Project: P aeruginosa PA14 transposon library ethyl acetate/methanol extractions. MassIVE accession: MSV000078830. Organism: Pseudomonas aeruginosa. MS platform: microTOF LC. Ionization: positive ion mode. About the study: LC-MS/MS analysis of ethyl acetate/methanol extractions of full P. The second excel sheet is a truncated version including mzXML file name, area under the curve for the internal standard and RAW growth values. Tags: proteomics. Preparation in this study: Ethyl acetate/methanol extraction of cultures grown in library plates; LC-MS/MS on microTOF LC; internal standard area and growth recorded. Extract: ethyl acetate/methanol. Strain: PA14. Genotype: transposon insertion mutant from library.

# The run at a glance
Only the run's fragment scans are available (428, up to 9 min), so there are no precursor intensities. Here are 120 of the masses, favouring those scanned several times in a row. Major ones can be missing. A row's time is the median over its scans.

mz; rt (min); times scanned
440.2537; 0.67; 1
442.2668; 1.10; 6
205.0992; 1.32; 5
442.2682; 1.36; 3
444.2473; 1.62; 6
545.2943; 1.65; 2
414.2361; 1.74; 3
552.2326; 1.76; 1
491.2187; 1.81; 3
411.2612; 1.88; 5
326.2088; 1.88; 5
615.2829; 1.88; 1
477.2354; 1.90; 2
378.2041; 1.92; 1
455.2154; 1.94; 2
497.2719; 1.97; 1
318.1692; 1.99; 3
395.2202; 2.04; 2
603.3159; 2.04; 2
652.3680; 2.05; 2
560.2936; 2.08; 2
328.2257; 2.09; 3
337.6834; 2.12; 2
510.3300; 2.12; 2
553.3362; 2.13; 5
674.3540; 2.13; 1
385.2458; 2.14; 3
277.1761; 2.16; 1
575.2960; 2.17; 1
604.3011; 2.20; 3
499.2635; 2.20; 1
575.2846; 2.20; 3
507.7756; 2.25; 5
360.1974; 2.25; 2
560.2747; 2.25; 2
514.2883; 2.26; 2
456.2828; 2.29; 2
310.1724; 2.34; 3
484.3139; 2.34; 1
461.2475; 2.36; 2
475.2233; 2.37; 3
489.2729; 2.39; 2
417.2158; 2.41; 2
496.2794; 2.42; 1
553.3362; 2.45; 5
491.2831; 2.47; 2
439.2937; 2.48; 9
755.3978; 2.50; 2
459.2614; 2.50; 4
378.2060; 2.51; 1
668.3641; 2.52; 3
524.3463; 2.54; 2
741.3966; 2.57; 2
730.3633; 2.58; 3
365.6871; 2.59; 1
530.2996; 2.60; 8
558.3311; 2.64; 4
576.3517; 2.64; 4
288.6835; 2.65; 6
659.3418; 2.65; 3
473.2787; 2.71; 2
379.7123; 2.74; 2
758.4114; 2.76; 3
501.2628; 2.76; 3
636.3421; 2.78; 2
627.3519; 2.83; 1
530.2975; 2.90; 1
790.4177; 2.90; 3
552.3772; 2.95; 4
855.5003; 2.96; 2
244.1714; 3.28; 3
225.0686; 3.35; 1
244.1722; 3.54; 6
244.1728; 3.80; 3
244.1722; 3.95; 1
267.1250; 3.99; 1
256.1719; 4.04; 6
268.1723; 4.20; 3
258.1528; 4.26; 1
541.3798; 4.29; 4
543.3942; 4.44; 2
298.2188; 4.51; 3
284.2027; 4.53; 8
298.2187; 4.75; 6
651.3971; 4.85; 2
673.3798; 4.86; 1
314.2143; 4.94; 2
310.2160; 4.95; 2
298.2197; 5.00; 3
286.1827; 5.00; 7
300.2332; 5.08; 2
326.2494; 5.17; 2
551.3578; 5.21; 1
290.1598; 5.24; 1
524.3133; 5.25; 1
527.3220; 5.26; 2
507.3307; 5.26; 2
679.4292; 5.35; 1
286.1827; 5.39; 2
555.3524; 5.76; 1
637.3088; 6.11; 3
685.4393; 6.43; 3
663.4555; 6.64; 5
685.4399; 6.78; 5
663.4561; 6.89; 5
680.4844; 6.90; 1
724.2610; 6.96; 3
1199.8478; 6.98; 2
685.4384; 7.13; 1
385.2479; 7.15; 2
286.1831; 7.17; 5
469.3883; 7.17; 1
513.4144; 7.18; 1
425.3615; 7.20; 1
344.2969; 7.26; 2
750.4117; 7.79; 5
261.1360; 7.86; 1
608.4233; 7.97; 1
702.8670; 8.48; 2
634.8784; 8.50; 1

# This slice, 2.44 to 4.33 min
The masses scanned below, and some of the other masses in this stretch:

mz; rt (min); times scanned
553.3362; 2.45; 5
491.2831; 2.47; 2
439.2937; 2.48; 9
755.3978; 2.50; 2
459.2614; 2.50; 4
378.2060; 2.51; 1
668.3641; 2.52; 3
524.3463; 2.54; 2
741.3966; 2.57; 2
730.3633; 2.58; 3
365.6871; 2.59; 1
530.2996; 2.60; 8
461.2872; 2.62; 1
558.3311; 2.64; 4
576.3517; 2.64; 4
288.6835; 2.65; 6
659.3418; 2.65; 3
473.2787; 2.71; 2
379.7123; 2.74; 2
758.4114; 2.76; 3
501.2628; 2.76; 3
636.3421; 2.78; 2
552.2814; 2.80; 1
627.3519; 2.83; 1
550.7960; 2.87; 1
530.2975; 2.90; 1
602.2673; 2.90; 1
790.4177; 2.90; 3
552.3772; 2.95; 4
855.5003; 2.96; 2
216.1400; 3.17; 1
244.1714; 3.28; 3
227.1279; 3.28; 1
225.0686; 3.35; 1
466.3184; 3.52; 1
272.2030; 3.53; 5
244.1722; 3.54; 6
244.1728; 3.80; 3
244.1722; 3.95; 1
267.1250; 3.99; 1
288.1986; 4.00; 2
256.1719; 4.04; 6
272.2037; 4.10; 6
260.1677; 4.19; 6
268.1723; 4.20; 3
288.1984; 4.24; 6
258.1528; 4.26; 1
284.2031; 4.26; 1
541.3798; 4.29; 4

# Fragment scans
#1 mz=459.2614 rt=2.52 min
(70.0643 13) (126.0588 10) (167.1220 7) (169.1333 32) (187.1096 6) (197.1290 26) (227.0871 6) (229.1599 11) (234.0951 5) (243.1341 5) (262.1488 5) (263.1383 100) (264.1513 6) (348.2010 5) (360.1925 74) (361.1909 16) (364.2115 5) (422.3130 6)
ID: Tentative composition C24H35N4O5+. This scan alone may not settle the call.
Fragment ions: m/z 364.2115 C20H30NO5+ (C4H5N3 lost) | m/z 360.1925 C19H26N3O4+ (C5H9NO lost) | m/z 264.1513 C17H18N3+ | m/z 263.1383 C14H19N2O3+ | m/z 243.1341 C11H19N2O4+ | m/z 229.1599 C16H21O+ | m/z 227.0871 C18H11+ | m/z 197.1290 C10H17N2O2+ | m/z 169.1333 C9H17N2O+ | m/z 70.0643 C4H8N+

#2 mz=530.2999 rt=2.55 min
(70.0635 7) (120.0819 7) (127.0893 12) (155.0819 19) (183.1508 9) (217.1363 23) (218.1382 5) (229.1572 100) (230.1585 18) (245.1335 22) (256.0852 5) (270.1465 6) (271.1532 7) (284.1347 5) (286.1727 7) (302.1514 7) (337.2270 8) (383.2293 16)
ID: Tentatively CCC(C)C(NC(=O)C1CCCN1C(=O)CNC(=O)C1CCCN1C(=O)C(N)Cc1ccccc1)C(=O)O or a related isomer (C27H39N5O6, [M+H]+). Class: Polypeptides.
Candidates for C27H39N5O6 [M+H]+, with the chance of each: CCC(C)C(NC(=O)C1CCCN1C(=O)CNC(=O)C1CCCN1C(=O)C(N)Cc1ccccc1)C(=O)O 36% | CC(C)CC(NC(=O)C1CCCN1C(=O)CNC(=O)C1CCCN1C(=O)C(N)Cc1ccccc1)C(=O)O (in silico) 8% | CCC(C)C(NC(=O)C1CCCN1C(=O)C(Cc1ccccc1)NC(=O)C1CCCN1C(=O)CN)C(=O)O 4% | other 52%
Fragment ions: m/z 302.1514 C16H20N3O3+ | m/z 284.1347 C11H18N5O4+ | m/z 245.1335 C19H17+ | m/z 183.1508 C10H19N2O+ | m/z 155.0819 C7H11N2O2+ | m/z 120.0819 C8H10N+ | m/z 70.0635 C4H8N+

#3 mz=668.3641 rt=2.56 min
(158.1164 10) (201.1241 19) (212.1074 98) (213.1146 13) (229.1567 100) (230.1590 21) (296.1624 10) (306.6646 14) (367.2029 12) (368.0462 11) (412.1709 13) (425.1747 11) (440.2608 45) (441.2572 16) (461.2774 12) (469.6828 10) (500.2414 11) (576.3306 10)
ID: Ion C30H50N7O10+, likely [M+H]+ of C30H49N7O10; structure open. This scan alone may not settle the call.
Fragment ions: m/z 368.0462 C12H10N5O9+ | m/z 212.1074 C14H14NO+ | m/z 201.1241 C9H17N2O3+

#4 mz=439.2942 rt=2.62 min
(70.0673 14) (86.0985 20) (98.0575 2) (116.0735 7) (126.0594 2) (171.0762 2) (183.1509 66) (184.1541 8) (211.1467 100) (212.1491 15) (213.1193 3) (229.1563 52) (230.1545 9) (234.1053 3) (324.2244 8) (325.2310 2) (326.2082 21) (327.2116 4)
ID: Ion C22H39N4O5+, likely [M+H]+ of C22H38N4O5; structure open. Class: Polypeptides. This scan alone may not settle the call.
Fragment ions: m/z 324.2244 C17H30N3O3+ | m/z 230.1545 C15H20NO+ | m/z 211.1467 C16H19+ | m/z 183.1509 C10H19N2O+

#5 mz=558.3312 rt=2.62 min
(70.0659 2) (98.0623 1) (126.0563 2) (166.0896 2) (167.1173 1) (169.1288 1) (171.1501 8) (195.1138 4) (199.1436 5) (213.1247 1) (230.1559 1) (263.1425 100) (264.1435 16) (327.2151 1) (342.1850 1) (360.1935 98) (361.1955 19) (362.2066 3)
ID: [M+H]+ of C29H43N5O6; probably CC(C)C(N)C(=O)NC(C(=O)N1CCCC1C(=O)N1CCCC1C(=O)NC(Cc1ccccc1)C(=O)O)C(C)C or a near isomer. Class: Polypeptides.
Fragment ions: m/z 360.1935 C19H26N3O4+ | m/z 263.1425 C19H19O+ | m/z 199.1436 C10H19N2O2+ | m/z 195.1138 C10H15N2O2+ | m/z 171.1501 C9H19N2O+

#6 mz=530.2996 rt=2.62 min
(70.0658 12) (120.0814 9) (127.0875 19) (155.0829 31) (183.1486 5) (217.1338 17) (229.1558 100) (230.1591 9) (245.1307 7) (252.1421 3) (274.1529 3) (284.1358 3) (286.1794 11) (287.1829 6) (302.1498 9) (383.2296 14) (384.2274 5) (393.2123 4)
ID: Tentatively CCC(C)C(NC(=O)C1CCCN1C(=O)CNC(=O)C1CCCN1C(=O)C(N)Cc1ccccc1)C(=O)O or a related isomer (C27H39N5O6, [M+H]+).
Candidates for C27H39N5O6 [M+H]+, with the chance of each: CCC(C)C(NC(=O)C1CCCN1C(=O)CNC(=O)C1CCCN1C(=O)C(N)Cc1ccccc1)C(=O)O 36% | CC(C)CC(NC(=O)C1CCCN1C(=O)CNC(=O)C1CCCN1C(=O)C(N)Cc1ccccc1)C(=O)O (in silico) 8% | CCC(C)C(NC(=O)C1CCCN1C(=O)C(Cc1ccccc1)NC(=O)C1CCCN1C(=O)CN)C(=O)O 4% | other 52%
Fragment ions: m/z 393.2123 C19H29N4O5+ | m/z 302.1498 C16H20N3O3+ | m/z 287.1829 C15H27O5+ | m/z 229.1558 C11H21N2O3+ | m/z 217.1338 C13H17N2O+ | m/z 183.1486 C10H19N2O+ | m/z 155.0829 C7H11N2O2+ | m/z 127.0875 C6H11N2O+ | m/z 120.0814 C8H10N+ | m/z 70.0658 C4H8N+

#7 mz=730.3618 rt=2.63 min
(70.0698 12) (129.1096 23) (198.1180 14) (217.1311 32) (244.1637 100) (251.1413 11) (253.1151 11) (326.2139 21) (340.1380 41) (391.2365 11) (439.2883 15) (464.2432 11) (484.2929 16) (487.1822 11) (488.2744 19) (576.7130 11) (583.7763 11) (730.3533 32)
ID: Ion C35H52N7O8S+, likely [M+H]+ of C35H51N7O8S; structure open. This scan alone may not settle the call.
Candidates for C35H51N7O8S [M+H]+, with the chance of each: CSCCC(NC(=O)C1CCC(=O)N1)C(=O)N1CCCC1C(=O)NC(Cc1ccccc1)C(=O)N1CCCC1C(=O)NC(CCCCN)C(=O)O (in silico) 16% | other 84%
Fragment ions: m/z 730.3533 C35H52N7O8S+ (precursor) | m/z 253.1151 C7H17N4O6+ | m/z 244.1637 C11H22N3O3+

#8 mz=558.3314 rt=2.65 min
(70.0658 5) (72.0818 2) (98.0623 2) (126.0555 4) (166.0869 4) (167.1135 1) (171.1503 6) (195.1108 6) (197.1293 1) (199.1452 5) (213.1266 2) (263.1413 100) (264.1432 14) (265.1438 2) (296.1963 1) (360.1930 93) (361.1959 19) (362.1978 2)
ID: [M+H]+ of C29H43N5O6; probably CC(C)C(N)C(=O)NC(C(=O)N1CCCC1C(=O)N1CCCC1C(=O)NC(Cc1ccccc1)C(=O)O)C(C)C or a near isomer. Class: Polypeptides.
Fragment ions: m/z 360.1930 C19H26N3O4+ | m/z 199.1452 C10H19N2O2+ | m/z 171.1503 C9H19N2O+ | m/z 70.0658 C4H8N+

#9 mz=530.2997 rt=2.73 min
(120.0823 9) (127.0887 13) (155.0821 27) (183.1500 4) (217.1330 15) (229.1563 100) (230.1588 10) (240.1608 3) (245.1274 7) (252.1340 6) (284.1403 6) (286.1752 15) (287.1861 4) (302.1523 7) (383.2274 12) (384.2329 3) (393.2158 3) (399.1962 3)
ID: Tentatively CCC(C)C(NC(=O)C1CCCN1C(=O)CNC(=O)C1CCCN1C(=O)C(N)Cc1ccccc1)C(=O)O or a related isomer (C27H39N5O6, [M+H]+). Class: Polypeptides.
Candidates for C27H39N5O6 [M+H]+, with the chance of each: CCC(C)C(NC(=O)C1CCCN1C(=O)CNC(=O)C1CCCN1C(=O)C(N)Cc1ccccc1)C(=O)O 36% | CC(C)CC(NC(=O)C1CCCN1C(=O)CNC(=O)C1CCCN1C(=O)C(N)Cc1ccccc1)C(=O)O (in silico) 8% | CCC(C)C(NC(=O)C1CCCN1C(=O)C(Cc1ccccc1)NC(=O)C1CCCN1C(=O)CN)C(=O)O 4% | other 52%
Fragment ions: m/z 302.1523 C16H20N3O3+ | m/z 252.1340 C12H18N3O3+ | m/z 245.1274 C14H17N2O2+ | m/z 217.1330 C13H17N2O+ | m/z 155.0821 C7H11N2O2+ | m/z 120.0823 C8H10N+

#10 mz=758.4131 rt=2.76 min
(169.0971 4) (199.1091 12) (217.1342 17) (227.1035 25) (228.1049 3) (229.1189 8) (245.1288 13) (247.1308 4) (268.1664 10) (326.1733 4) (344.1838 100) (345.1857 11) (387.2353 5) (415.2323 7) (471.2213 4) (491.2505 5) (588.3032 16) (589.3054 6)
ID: Ion C37H56N7O10+, likely [M+H]+ of C37H55N7O10; structure open. Class: Carboxylic acids and derivatives.
Candidates for C37H55N7O10 [M+H]+, with the chance of each: CC(NC(=O)C(N)C(C)C)C(=O)N1CCCC1C(=O)NC(Cc1ccccc1)C(=O)N1CCCC1C(=O)NC(CCC(=O)O)C(=O)NC(C(=O)O)C(C)C (in silico) 22% | other 78%
Fragment ions: m/z 245.1288 C14H17N2O2+ | m/z 217.1342 C13H17N2O+ | m/z 199.1091 C9H15N2O3+ | m/z 169.0971 C8H13N2O2+

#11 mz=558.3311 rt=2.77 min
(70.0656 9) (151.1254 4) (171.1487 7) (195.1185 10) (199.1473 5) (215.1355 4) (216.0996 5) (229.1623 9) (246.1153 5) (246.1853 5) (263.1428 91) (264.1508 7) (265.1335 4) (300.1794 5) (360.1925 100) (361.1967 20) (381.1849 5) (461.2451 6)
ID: Tentatively CC(C)C(N)C(=O)NC(C(=O)N1CCCC1C(=O)N1CCCC1C(=O)NC(Cc1ccccc1)C(=O)O)C(C)C or a related isomer (C29H43N5O6, [M+H]+). Class: Polypeptides.
Fragment ions: m/z 461.2451 C28H33N2O4+ | m/z 360.1925 C19H26N3O4+ | m/z 265.1335 C17H17N2O+ | m/z 264.1508 C17H18N3+ | m/z 263.1428 C19H19O+ | m/z 246.1853 C16H24NO+ | m/z 199.1473 C15H19+ | m/z 195.1185 C15H15+ | m/z 171.1487 C9H19N2O+ | m/z 70.0656 C4H8N+

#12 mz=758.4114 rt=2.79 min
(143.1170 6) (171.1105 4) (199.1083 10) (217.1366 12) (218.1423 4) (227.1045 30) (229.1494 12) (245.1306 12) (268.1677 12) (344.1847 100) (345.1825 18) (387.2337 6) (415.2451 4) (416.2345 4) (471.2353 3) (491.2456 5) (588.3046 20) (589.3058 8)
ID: Ion C37H56N7O10+, likely [M+H]+ of C37H55N7O10; structure open.
Candidates for C37H55N7O10 [M+H]+, with the chance of each: CC(NC(=O)C(N)C(C)C)C(=O)N1CCCC1C(=O)NC(Cc1ccccc1)C(=O)N1CCCC1C(=O)NC(CCC(=O)O)C(=O)NC(C(=O)O)C(C)C (in silico) 22% | other 78%
Fragment ions: m/z 199.1083 C9H15N2O3+ | m/z 143.1170 C7H15N2O+

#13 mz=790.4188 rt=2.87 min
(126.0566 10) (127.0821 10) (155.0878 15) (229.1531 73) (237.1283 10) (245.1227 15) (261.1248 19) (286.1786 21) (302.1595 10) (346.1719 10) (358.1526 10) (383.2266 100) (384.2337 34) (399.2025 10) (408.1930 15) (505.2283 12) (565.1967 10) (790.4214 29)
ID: [M+H]+ of C41H55N7O9; probably CCC(C)C(NC(=O)C1CCCN1C(=O)CNC(=O)C1CCCN1C(=O)C(Cc1ccccc1)NC(=O)C1CCCN1C(=O)C(N)Cc1ccc(O)cc1)C(=O)O or a near isomer.
Fragment ions: m/z 790.4214 C41H56N7O9+ (precursor) | m/z 565.1967 C28H29N4O9+ | m/z 229.1531 C11H21N2O3+ | m/z 126.0566 C6H8NO2+

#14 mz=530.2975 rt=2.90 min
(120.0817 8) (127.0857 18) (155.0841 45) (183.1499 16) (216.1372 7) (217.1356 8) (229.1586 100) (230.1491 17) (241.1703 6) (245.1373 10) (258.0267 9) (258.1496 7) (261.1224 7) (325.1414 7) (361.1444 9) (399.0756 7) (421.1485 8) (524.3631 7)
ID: Tentatively CCC(C)C(NC(=O)C1CCCN1C(=O)CNC(=O)C1CCCN1C(=O)C(N)Cc1ccccc1)C(=O)O or a related isomer (C27H39N5O6, [M+H]+). Class: Polypeptides. This scan alone may not settle the call.
Candidates for C27H39N5O6 [M+H]+, with the chance of each: CCC(C)C(NC(=O)C1CCCN1C(=O)CNC(=O)C1CCCN1C(=O)C(N)Cc1ccccc1)C(=O)O 33% | CC(C)CC(NC(=O)C1CCCN1C(=O)CNC(=O)C1CCCN1C(=O)C(N)Cc1ccccc1)C(=O)O (in silico) 7% | CCC(C)C(NC(=O)C1CCCN1C(=O)C(Cc1ccccc1)NC(=O)C1CCCN1C(=O)CN)C(=O)O 3% | other 57%
Fragment ions: m/z 261.1224 C14H17N2O3+ | m/z 258.1496 C16H20NO2+ | m/z 241.1703 C16H21N2+ | m/z 230.1491 C10H20N3O3+ | m/z 229.1586 C16H21O+ | m/z 217.1356 C13H17N2O+ | m/z 216.1372 C14H18NO+ | m/z 183.1499 C10H19N2O+ | m/z 155.0841 C12H11+ | m/z 127.0857 C6H11N2O+ | m/z 120.0817 C8H10N+

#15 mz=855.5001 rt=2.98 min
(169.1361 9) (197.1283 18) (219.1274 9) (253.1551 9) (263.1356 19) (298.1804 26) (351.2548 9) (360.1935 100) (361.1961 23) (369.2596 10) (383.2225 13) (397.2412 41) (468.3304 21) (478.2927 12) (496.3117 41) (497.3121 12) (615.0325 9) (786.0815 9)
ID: Tentative composition C43H67N8O10+.
Candidates for C43H66N8O10 [M+H]+, with the chance of each: CC(C)C(NC(=O)C(NC(=O)C1CCCN1C(=O)C(N)C(C)O)C(C)C)C(=O)NC(C(=O)N1CCCC1C(=O)N1CCCC1C(=O)NC(Cc1ccccc1)C(=O)O)C(C)C 15% | other 85%
Fragment ions: m/z 253.1551 C13H21N2O3+ | m/z 197.1283 C10H17N2O2+

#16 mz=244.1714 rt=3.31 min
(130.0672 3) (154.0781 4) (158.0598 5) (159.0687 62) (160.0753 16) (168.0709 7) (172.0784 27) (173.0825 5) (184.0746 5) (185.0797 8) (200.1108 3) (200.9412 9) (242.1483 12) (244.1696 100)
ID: Tentatively HHQ, CCCCCCCc1cc(=O)c2ccccc2[nH]1 (C16H21NO, [M+H]+). This scan alone may not settle the call.
Candidates for C16H21NO [M+H]+, with the chance of each: HHQ, CCCCCCCc1cc(=O)c2ccccc2[nH]1 62% | other 38%
Fragment ions: m/z 244.1696 C16H22NO+ (precursor) | m/z 160.0753 C10H10NO+ (C6H12 lost) | m/z 158.0598 C10H8NO+ (C6H14 lost)

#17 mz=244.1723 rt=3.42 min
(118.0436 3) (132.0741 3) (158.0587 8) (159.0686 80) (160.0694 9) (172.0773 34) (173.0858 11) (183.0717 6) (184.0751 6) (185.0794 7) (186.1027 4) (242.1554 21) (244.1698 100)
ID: Tentative composition C16H22NO+. This scan alone may not settle the call.
Candidates for C16H21NO [M+H]+, with the chance of each: HHQ, CCCCCCCc1cc(=O)c2ccccc2[nH]1 11% | other 89%
Fragment ions: m/z 244.1698 C16H22NO+ (precursor) | m/z 172.0773 C11H10NO+ (C5H12 lost) | m/z 158.0587 C10H8NO+ (C6H14 lost)

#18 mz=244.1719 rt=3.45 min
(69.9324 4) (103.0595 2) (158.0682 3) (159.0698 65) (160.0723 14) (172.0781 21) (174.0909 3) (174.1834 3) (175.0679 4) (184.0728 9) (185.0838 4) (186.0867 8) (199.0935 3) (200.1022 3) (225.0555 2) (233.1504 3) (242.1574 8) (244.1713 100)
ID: Tentative composition C16H22NO+. This scan alone may not settle the call. Some main peaks are unassigned, so the spectrum may be mixed.

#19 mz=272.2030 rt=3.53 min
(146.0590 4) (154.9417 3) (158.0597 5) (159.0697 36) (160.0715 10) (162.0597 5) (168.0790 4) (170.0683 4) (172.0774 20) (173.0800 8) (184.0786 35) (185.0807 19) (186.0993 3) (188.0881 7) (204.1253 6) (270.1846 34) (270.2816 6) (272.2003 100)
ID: Tentative composition C18H26NO+. This scan alone may not settle the call.

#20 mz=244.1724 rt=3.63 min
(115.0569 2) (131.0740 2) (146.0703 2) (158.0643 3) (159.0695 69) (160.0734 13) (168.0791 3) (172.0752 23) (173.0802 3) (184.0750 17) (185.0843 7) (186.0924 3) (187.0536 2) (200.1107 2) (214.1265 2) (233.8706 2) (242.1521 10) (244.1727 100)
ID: Tentative composition C16H22NO+. This scan alone may not settle the call.
Candidates for C16H21NO [M+H]+, with the chance of each: HHQ, CCCCCCCc1cc(=O)c2ccccc2[nH]1 8% | 2-(5-methylhexyl)-1H-quinolin-4-one, CC(C)CCCCc1cc(=O)c2ccccc2[nH]1 6% | other 86%
Fragment ions: m/z 186.0924 C12H12NO+ (C4H10 lost) | m/z 172.0752 C11H10NO+ (C5H12 lost)

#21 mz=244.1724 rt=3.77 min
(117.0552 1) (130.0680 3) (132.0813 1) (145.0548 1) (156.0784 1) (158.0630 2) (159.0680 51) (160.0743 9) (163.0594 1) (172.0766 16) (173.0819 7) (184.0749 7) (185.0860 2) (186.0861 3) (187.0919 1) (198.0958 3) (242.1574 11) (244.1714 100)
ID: [M+H]+ of C16H21NO, probably HHQ, CCCCCCCc1cc(=O)c2ccccc2[nH]1. Class: Quinolines and derivatives. This scan alone may not settle the call.
Candidates for C16H21NO [M+H]+, with the chance of each: HHQ, CCCCCCCc1cc(=O)c2ccccc2[nH]1 88% | other 12%
Fragment ions: m/z 244.1714 C16H22NO+ (precursor) | m/z 172.0766 C11H10NO+ (C5H12 lost)

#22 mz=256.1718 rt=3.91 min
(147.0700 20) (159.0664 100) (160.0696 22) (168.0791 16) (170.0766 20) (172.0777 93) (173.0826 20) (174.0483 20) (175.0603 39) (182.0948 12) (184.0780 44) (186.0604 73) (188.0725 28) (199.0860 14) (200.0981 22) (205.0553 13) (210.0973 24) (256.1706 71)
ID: Ion formula C17H22NO+; adduct and structure open. Some main peaks are unassigned, so the spectrum may be mixed.

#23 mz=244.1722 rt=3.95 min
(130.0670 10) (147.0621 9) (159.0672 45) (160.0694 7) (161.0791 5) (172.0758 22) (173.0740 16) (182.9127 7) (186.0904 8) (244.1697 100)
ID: Tentatively HHQ, CCCCCCCc1cc(=O)c2ccccc2[nH]1 (C16H21NO, [M+H]+). This scan alone may not settle the call.
Candidates for C16H21NO [M+H]+, with the chance of each: HHQ, CCCCCCCc1cc(=O)c2ccccc2[nH]1 64% | other 36%
Fragment ions: m/z 244.1697 C16H22NO+ (precursor) | m/z 186.0904 C12H12NO+ (C4H10 lost) | m/z 172.0758 C11H10NO+ (C5H12 lost) | m/z 130.0670 C9H8N+

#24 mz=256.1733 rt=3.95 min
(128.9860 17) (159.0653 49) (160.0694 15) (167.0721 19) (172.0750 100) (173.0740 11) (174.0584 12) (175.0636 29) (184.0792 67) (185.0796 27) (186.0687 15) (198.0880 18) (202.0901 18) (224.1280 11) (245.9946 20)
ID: Probably not a sample metabolite as such: calcium adduct ion, CaC13H28O2+.

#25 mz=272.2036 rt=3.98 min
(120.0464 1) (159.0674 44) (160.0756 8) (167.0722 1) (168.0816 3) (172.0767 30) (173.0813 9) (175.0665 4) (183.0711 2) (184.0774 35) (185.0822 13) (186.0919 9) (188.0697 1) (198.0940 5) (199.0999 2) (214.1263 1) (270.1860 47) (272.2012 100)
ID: Tentative composition C18H26NO+. This scan alone may not settle the call.

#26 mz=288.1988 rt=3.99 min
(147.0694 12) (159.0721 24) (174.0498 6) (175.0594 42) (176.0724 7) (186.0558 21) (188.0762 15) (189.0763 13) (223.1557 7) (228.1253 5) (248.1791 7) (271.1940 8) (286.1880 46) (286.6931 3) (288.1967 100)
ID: Tentative composition C18H26NO2+. This scan alone may not settle the call. Some main peaks are unassigned, so the spectrum may be mixed.

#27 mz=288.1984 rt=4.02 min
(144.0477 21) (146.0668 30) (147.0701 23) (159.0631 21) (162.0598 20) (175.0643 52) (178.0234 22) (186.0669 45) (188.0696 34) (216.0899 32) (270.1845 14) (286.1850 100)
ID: Tentative composition C18H26NO2+.

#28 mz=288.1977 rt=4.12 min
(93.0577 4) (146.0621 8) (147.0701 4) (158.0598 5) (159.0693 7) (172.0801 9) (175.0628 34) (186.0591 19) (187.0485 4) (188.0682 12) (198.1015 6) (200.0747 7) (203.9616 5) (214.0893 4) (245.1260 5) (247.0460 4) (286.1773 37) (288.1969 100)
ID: Tentative composition C18H26NO2+. This scan alone may not settle the call.

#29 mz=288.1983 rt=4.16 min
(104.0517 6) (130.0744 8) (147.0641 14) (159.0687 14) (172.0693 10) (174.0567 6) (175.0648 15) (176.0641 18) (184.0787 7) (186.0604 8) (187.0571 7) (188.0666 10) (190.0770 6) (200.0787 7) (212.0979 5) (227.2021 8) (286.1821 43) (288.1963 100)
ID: Tentative composition C18H26NO2+.

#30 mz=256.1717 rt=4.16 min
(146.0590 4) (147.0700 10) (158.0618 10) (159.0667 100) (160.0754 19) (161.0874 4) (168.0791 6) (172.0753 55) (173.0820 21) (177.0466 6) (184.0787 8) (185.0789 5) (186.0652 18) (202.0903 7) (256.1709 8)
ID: Probably not a sample metabolite as such: calcium adduct ion, CaC13H28O2+.

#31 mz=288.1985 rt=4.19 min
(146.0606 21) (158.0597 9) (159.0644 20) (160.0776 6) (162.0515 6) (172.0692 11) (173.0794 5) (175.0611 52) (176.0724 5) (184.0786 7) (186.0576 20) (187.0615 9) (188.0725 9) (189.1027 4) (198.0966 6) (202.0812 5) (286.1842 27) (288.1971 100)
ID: Tentative composition C18H26NO2+. This scan alone may not settle the call.

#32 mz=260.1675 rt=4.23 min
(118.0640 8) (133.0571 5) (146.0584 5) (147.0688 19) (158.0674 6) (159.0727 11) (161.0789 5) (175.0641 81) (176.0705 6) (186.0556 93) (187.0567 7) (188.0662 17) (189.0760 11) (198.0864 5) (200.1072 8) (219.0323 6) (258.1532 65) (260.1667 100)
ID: Tentative composition C16H22NO2+. This scan alone may not settle the call.

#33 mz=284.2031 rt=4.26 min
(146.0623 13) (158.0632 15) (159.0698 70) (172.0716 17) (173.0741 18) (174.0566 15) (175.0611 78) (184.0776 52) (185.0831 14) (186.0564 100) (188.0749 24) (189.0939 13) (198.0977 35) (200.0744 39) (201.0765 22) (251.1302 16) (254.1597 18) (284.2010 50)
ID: Tentative composition C19H26NO+. Some main peaks are unassigned, so the spectrum may be mixed.

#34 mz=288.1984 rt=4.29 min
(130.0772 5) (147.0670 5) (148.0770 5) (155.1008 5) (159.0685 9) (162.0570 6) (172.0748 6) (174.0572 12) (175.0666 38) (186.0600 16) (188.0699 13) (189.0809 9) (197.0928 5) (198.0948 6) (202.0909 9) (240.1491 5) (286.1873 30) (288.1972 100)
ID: Probably not a sample metabolite as such: magnesium adduct ion, MgC14H29N2ONa+.

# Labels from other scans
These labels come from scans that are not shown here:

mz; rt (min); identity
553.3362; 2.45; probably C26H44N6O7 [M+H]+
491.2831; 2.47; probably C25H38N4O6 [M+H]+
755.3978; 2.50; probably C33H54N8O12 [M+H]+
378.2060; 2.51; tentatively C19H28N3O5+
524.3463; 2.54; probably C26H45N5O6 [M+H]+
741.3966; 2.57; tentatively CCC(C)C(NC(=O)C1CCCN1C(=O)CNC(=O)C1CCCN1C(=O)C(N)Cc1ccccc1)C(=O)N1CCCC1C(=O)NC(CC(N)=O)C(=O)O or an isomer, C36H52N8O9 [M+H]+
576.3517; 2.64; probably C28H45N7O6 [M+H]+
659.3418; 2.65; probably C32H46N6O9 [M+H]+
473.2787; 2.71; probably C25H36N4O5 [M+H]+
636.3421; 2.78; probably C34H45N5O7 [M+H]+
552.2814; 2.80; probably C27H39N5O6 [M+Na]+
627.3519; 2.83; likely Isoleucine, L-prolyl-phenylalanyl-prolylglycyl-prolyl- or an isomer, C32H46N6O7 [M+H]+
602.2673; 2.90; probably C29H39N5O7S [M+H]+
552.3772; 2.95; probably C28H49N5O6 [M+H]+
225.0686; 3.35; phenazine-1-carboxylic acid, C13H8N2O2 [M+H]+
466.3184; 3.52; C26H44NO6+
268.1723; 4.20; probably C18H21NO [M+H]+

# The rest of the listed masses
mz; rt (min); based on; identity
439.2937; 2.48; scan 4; probably C22H38N4O5 [M+H]+
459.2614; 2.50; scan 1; tentatively C24H35N4O5+
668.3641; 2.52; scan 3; probably C30H49N7O10 [M+H]+
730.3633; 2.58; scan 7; probably C35H51N7O8S [M+H]+
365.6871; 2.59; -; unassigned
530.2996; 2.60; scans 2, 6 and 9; tentatively CCC(C)C(NC(=O)C1CCCN1C(=O)CNC(=O)C1CCCN1C(=O)C(N)Cc1ccccc1)C(=O)O or an isomer, C27H39N5O6 [M+H]+
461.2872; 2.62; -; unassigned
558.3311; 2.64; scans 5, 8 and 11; likely CC(C)C(N)C(=O)NC(C(=O)N1CCCC1C(=O)N1CCCC1C(=O)NC(Cc1ccccc1)C(=O)O)C(C)C or an isomer, C29H43N5O6 [M+H]+
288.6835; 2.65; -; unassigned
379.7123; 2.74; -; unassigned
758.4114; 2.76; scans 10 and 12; probably C37H55N7O10 [M+H]+
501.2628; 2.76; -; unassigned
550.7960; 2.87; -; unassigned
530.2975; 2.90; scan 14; tentatively CCC(C)C(NC(=O)C1CCCN1C(=O)CNC(=O)C1CCCN1C(=O)C(N)Cc1ccccc1)C(=O)O or an isomer, C27H39N5O6 [M+H]+
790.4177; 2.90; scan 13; likely CCC(C)C(NC(=O)C1CCCN1C(=O)CNC(=O)C1CCCN1C(=O)C(Cc1ccccc1)NC(=O)C1CCCN1C(=O)C(N)Cc1ccc(O)cc1)C(=O)O or an isomer, C41H55N7O9 [M+H]+
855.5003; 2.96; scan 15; tentatively C43H67N8O10+
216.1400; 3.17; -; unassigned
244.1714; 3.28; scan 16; tentatively HHQ, C16H21NO [M+H]+
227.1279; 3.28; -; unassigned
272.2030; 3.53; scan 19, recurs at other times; tentatively C18H26NO+ (perhaps background, or a peak's tail)
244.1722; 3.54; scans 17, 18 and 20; tentatively C16H22NO+
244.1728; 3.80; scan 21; likely HHQ, C16H21NO [M+H]+
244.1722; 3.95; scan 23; tentatively HHQ, C16H21NO [M+H]+
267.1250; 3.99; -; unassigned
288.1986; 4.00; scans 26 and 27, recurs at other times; tentatively C18H26NO2+ (the spectrum may be mixed) (perhaps background, or a peak's tail)
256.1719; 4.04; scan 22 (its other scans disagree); probably C17H22NO+ (the spectrum may be mixed)
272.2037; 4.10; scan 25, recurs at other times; tentatively C18H26NO+ (perhaps background, or a peak's tail)
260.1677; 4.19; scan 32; tentatively C16H22NO2+
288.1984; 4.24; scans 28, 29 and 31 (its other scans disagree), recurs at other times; tentatively C18H26NO2+ (perhaps background, or a peak's tail)
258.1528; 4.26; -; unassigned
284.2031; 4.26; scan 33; tentatively C19H26NO+ (the spectrum may be mixed)
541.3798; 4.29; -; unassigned